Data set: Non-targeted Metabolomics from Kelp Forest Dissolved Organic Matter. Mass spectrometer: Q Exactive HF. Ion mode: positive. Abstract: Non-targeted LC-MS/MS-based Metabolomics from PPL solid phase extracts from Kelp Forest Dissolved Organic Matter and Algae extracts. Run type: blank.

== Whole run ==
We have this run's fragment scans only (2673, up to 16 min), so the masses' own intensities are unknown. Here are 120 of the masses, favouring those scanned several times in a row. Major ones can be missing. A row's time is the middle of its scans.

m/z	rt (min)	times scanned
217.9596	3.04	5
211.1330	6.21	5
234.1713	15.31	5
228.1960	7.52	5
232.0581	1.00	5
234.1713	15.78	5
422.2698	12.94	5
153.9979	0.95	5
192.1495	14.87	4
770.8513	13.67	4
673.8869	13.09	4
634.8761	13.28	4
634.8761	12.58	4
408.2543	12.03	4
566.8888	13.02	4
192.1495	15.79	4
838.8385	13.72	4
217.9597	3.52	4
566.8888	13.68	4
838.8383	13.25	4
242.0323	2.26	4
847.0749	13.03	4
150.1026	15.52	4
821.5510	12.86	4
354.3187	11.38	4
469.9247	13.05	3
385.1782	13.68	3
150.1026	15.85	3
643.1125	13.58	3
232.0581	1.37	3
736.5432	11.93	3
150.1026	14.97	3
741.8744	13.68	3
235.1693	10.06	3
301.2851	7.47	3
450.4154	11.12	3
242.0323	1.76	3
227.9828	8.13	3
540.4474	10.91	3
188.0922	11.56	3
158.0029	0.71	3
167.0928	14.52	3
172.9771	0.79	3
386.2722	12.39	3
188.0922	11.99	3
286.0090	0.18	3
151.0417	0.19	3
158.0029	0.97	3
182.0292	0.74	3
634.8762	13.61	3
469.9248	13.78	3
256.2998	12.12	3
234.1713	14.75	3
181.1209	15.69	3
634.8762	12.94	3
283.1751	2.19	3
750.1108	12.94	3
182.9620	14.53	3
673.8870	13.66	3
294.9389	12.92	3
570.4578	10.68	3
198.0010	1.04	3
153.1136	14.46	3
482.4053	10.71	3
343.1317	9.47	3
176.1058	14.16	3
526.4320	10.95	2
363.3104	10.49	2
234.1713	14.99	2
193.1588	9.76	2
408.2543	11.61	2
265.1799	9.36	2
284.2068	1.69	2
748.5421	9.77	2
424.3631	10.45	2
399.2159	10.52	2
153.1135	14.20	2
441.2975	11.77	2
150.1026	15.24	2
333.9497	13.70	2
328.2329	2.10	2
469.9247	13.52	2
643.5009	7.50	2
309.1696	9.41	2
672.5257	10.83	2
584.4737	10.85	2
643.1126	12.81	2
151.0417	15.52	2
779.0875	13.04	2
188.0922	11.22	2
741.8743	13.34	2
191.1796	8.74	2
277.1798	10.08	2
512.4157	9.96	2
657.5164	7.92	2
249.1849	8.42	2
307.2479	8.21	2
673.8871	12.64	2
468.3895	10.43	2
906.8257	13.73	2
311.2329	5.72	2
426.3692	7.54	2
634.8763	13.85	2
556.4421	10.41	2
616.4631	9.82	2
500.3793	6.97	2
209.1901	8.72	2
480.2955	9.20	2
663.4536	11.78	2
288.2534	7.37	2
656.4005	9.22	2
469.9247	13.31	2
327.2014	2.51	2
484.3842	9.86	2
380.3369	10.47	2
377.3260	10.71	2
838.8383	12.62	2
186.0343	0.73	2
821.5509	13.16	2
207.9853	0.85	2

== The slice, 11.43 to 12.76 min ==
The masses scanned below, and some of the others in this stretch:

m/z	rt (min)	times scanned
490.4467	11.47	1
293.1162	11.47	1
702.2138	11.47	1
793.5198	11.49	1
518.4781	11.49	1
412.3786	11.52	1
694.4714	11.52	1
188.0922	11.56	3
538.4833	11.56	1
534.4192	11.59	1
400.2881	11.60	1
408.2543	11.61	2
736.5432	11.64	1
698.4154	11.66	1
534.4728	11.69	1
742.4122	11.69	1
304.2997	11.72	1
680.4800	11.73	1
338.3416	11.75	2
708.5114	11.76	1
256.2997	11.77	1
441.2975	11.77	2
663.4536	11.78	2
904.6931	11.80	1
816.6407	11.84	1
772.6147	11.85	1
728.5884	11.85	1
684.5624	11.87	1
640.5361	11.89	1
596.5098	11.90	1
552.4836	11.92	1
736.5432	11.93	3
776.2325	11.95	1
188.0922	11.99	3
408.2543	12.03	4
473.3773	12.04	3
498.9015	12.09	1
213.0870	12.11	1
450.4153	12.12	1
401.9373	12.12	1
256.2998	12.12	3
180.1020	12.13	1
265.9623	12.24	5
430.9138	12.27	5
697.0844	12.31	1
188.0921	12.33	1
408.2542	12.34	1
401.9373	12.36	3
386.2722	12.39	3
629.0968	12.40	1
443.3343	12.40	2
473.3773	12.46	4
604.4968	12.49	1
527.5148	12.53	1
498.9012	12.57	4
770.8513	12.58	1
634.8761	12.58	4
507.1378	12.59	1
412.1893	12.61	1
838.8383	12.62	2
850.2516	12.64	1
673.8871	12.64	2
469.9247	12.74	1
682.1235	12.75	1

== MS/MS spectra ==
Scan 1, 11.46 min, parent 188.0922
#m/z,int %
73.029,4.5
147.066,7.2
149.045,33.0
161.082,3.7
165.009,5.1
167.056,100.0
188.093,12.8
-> Likely siloxane background ion. (p = 0.95)

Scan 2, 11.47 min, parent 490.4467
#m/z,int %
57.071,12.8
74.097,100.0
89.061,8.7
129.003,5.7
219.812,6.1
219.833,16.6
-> Best ion formula, uncertain: C28H60NO5+. (p = 0.51).
Peak assignments: m/z 57.071 C4H9+

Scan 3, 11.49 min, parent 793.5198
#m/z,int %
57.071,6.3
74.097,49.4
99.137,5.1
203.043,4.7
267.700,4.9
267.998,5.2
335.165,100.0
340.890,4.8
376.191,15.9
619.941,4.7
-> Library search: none. No formula scored well. Small ions: 74.097 C4H12N+, 57.071 C4H9+.

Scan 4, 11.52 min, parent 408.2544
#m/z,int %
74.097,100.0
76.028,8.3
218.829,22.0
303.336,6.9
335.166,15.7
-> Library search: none. Formula candidates: C26H34NO3+ 0.22. Small ions: 74.097 C4H12N+.

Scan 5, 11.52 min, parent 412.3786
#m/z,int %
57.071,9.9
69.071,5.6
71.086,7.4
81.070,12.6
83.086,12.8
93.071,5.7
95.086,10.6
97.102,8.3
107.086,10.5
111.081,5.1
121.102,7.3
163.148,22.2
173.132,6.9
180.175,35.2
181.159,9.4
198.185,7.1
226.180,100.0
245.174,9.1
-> C25H50NO3+; most likely C25H49NO3 as [M+H]+. No structure assigned. (p = 0.91). Likely class: Fatty Acyls.
Peak assignments: m/z 57.071 C4H9+ | m/z 69.071 C5H9+ | m/z 71.086 C5H11+ | m/z 81.070 C6H9+ | m/z 83.086 C6H11+ | m/z 93.071 C7H9+ | m/z 95.086 C7H11+ | m/z 97.102 C7H13+ | m/z 107.086 C8H11+ | m/z 111.081 C7H11O+ | m/z 121.102 C9H13+ | m/z 163.148 C12H19+ | m/z 173.132 C13H17+ | m/z 180.175 C12H22N+ | m/z 181.159 C12H21O+ | m/z 198.185 C12H24NO+ | m/z 226.180 C13H24NO2+
Possible structures for C25H49NO3 [M+H]+ (probability): CCCCCCCCCCCCOC(=O)CCCCCCCCCCCC(N)=O (in silico) (0.09) | CCCCCCCCCCCCNC(=O)CCCCCCCCCCCC(=O)O (in silico) (0.07) | other (0.84)

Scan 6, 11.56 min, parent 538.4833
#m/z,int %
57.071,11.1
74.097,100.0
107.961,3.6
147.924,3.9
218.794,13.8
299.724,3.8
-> Best ion formula, uncertain: C33H64NO4+. (p = 0.74).
Peak assignments: m/z 57.071 C4H9+ | m/z 74.097 C4H12N+

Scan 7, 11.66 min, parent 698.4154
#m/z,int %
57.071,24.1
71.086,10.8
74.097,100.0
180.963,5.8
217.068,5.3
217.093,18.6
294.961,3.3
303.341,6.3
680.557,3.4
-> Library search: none. No formula scored well. Small ions: 74.097 C4H12N+, 71.086 C5H11+, 57.071 C4H9+.

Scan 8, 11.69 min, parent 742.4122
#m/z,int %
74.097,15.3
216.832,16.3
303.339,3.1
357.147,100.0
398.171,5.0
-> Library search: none. Formula candidates: C39H61NNaO11+ 0.10. Small ions: 74.097 C4H12N+.

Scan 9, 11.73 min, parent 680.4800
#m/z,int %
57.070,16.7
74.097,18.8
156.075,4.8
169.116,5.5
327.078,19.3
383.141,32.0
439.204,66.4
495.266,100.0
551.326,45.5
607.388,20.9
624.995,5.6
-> Likely Tris(2,4-di-tert-butylphenyl)phosphate, CC(C)(C)c1ccc(OP(=O)(Oc2ccc(C(C)(C)C)cc2C(C)(C)C)Oc2ccc(C(C)(C)C)cc2C(C)(C)C)c(C(C)(C)C)c1 (C42H63O4P, [M+NH4]+). (p = 0.82).
Peak assignments: m/z 57.070 C4H9+ from *C(C)(C)C | m/z 383.141 C22H24O4P+ | m/z 439.204 C26H32O4P+ | m/z 495.266 C30H40O4P+
Possible structures for C42H63O4P [M+NH4]+ (probability): Tris(2,4-di-tert-butylphenyl)phosphate, CC(C)(C)c1ccc(OP(=O)(Oc2ccc(C(C)(C)C)cc2C(C)(C)C)Oc2ccc(C(C)(C)C)cc2C(C)(C)C)c(C(C)(C)C)c1 (0.82) | other (0.18)

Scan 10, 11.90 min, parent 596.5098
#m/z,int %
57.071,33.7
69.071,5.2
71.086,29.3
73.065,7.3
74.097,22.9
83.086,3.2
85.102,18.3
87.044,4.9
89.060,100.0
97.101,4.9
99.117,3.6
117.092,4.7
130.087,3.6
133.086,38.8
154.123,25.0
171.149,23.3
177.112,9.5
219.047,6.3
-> Best ion formula, uncertain: C32H70NO8+. (p = 0.86). Likely class: Organooxygen compounds.
Peak assignments: m/z 57.071 C4H9+ | m/z 69.071 C5H9+ | m/z 71.086 C5H11+ | m/z 73.065 C4H9O+ | m/z 85.102 C6H13+ | m/z 87.044 C4H7O2+ | m/z 97.101 C7H13+ | m/z 117.092 C6H13O2+ | m/z 154.123 C9H16NO+

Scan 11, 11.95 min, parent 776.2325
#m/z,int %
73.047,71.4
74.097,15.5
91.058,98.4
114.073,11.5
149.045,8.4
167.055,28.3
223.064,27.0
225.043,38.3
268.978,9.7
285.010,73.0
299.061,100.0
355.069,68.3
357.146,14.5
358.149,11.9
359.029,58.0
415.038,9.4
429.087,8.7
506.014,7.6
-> Likely siloxane background ion. (p = 0.95)

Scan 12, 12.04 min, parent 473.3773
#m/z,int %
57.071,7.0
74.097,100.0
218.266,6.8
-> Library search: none. Formula candidates: C26H53N2O3S+ 0.23. Small ions: 74.097 C4H12N+.

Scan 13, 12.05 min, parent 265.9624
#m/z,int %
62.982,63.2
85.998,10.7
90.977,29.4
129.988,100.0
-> Likely inorganic or metal-containing ion. (p = 0.80)

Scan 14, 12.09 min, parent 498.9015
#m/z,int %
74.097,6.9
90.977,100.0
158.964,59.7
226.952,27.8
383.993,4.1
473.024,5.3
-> Likely salt cluster ion. (p = 0.96)

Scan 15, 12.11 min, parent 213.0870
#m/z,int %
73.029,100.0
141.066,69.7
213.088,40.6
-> C9H13N2O4+; most likely C9H12N2O4 as [M+H]+. No structure assigned. (p = 0.84).
Peak assignments: m/z 73.029 C3H5O2+ | m/z 141.066 C6H9N2O2+ loss of C3H4O2 | m/z 213.088 C9H13N2O4+ (precursor)

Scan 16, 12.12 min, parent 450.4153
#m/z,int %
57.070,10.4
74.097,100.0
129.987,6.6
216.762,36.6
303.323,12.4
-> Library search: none. No formula scored well. Small ions: 74.097 C4H12N+, 57.070 C4H9+.

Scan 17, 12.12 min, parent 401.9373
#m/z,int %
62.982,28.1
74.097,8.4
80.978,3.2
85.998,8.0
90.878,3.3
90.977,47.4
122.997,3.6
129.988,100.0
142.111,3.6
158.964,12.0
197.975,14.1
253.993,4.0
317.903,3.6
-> Likely inorganic or metal-containing ion. (p = 0.80)

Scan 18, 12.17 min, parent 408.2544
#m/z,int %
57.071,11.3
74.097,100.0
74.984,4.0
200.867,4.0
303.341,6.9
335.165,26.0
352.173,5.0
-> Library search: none. Formula candidates: C26H34NO3+ 0.34. Small ions: 74.097 C4H12N+, 57.071 C4H9+.

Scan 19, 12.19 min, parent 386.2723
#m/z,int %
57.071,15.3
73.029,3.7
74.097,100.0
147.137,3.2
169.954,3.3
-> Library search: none. Formula candidates: C21H40NO3S+ 0.72. The first would be C21H39NO3S as [M+H]+. If C21H40NO3S+: fragments: 74.097 C4H12N+, 57.071 C4H9+.

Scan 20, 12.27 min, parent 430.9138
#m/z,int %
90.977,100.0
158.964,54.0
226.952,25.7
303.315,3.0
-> Likely salt cluster ion. (p = 0.84)

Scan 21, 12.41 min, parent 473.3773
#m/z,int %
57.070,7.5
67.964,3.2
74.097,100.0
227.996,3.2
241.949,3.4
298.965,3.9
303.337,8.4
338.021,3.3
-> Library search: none. Formula candidates: C26H53N2O3S+ 0.26. Small ions: 74.097 C4H12N+, 57.070 C4H9+.

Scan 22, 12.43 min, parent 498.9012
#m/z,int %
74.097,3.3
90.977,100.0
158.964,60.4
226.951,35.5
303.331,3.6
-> Likely salt cluster ion. (p = 0.96)

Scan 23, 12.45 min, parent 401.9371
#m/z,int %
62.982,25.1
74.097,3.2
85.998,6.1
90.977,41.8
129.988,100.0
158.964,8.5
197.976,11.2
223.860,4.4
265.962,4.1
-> Likely inorganic or metal-containing ion. (p = 0.80)

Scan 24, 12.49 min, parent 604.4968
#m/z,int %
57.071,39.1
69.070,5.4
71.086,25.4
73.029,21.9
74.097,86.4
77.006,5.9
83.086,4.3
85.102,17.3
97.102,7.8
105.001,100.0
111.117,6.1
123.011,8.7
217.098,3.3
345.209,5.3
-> Best ion formula, uncertain: C34H70NO5S+. (p = 0.64).
Peak assignments: m/z 57.071 C4H9+ | m/z 69.070 C5H9+ | m/z 71.086 C5H11+ | m/z 73.029 C3H5O2+ | m/z 77.006 C2H5OS+ | m/z 83.086 C6H11+ | m/z 85.102 C6H13+ | m/z 97.102 C7H13+ | m/z 105.001 C3H5O2S+ | m/z 111.117 C8H15+ | m/z 123.011 C3H7O3S+

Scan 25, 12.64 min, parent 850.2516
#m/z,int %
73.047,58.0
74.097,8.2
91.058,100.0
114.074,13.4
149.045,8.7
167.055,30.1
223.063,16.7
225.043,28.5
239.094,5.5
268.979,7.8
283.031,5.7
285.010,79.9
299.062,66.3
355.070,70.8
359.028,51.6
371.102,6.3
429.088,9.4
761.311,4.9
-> Likely siloxane background ion. (p = 0.95)

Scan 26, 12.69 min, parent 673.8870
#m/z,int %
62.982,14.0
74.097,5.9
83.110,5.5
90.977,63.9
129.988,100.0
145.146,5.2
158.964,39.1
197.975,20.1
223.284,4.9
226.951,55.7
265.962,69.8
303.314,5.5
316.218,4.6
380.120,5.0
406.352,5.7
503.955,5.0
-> Likely inorganic or metal-containing ion. (p = 0.80)

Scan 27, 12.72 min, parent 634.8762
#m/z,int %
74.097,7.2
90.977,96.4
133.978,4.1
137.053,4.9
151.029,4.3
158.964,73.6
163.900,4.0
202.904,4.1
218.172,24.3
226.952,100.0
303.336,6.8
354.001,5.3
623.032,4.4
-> Likely salt cluster ion. (p = 0.80)

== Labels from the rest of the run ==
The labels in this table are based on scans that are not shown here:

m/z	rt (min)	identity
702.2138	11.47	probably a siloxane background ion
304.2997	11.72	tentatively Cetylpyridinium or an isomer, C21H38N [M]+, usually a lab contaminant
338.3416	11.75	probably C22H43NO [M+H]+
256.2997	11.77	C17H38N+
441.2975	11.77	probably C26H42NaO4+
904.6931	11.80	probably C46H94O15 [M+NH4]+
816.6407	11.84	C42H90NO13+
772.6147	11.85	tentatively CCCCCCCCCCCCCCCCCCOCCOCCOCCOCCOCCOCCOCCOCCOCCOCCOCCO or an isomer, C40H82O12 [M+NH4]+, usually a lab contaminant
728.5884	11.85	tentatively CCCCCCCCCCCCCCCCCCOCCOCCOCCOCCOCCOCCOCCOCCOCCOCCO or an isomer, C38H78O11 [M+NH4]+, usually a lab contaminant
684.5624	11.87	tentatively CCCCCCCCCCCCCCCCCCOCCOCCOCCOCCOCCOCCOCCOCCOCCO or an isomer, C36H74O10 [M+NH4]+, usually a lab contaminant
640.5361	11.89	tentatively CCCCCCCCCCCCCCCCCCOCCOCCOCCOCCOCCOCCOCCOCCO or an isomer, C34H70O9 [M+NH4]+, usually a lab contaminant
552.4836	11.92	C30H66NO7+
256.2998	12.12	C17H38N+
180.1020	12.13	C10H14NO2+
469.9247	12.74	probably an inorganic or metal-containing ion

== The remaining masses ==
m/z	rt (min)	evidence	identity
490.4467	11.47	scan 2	tentatively C28H60NO5+
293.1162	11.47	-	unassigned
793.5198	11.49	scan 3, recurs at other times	unassigned (perhaps background, or a peak's tail)
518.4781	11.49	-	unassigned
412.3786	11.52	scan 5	probably C25H49NO3 [M+H]+
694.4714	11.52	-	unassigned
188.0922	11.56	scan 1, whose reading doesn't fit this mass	unassigned
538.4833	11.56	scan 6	tentatively C33H64NO4+
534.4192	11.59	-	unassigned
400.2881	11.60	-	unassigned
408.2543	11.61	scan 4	unassigned
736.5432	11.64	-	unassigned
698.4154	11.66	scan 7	unassigned
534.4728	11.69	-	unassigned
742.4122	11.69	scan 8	unassigned
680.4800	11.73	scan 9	likely Tris(2,4-di-tert-butylphenyl)phosphate, C42H63O4P [M+NH4]+, usually a lab contaminant
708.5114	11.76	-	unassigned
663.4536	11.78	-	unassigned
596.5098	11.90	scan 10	tentatively C32H70NO8+
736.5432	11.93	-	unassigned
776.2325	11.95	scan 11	probably a siloxane background ion
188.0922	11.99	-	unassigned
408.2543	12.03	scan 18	unassigned
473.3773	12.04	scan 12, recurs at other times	unassigned (perhaps background, or a peak's tail)
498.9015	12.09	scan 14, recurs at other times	probably a salt cluster ion (perhaps background, or a peak's tail)
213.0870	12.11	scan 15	probably C9H12N2O4 [M+H]+
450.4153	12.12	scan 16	unassigned
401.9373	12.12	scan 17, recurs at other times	probably an inorganic or metal-containing ion (perhaps background, or a peak's tail)
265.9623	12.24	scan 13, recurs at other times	probably an inorganic or metal-containing ion (perhaps background, or a peak's tail)
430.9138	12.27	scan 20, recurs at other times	probably a salt cluster ion (perhaps background, or a peak's tail)
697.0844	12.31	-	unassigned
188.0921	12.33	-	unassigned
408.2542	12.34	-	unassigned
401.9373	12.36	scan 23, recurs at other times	probably an inorganic or metal-containing ion (perhaps background, or a peak's tail)
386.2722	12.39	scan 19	unassigned
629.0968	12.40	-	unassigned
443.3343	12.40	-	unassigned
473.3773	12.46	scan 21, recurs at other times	unassigned (perhaps background, or a peak's tail)
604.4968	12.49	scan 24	tentatively C34H70NO5S+
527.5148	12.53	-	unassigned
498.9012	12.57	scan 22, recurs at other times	probably a salt cluster ion (perhaps background, or a peak's tail)
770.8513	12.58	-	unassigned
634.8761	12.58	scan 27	probably a salt cluster ion
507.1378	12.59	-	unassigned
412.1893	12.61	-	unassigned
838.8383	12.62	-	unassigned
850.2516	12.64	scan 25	probably a siloxane background ion
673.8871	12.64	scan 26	probably an inorganic or metal-containing ion
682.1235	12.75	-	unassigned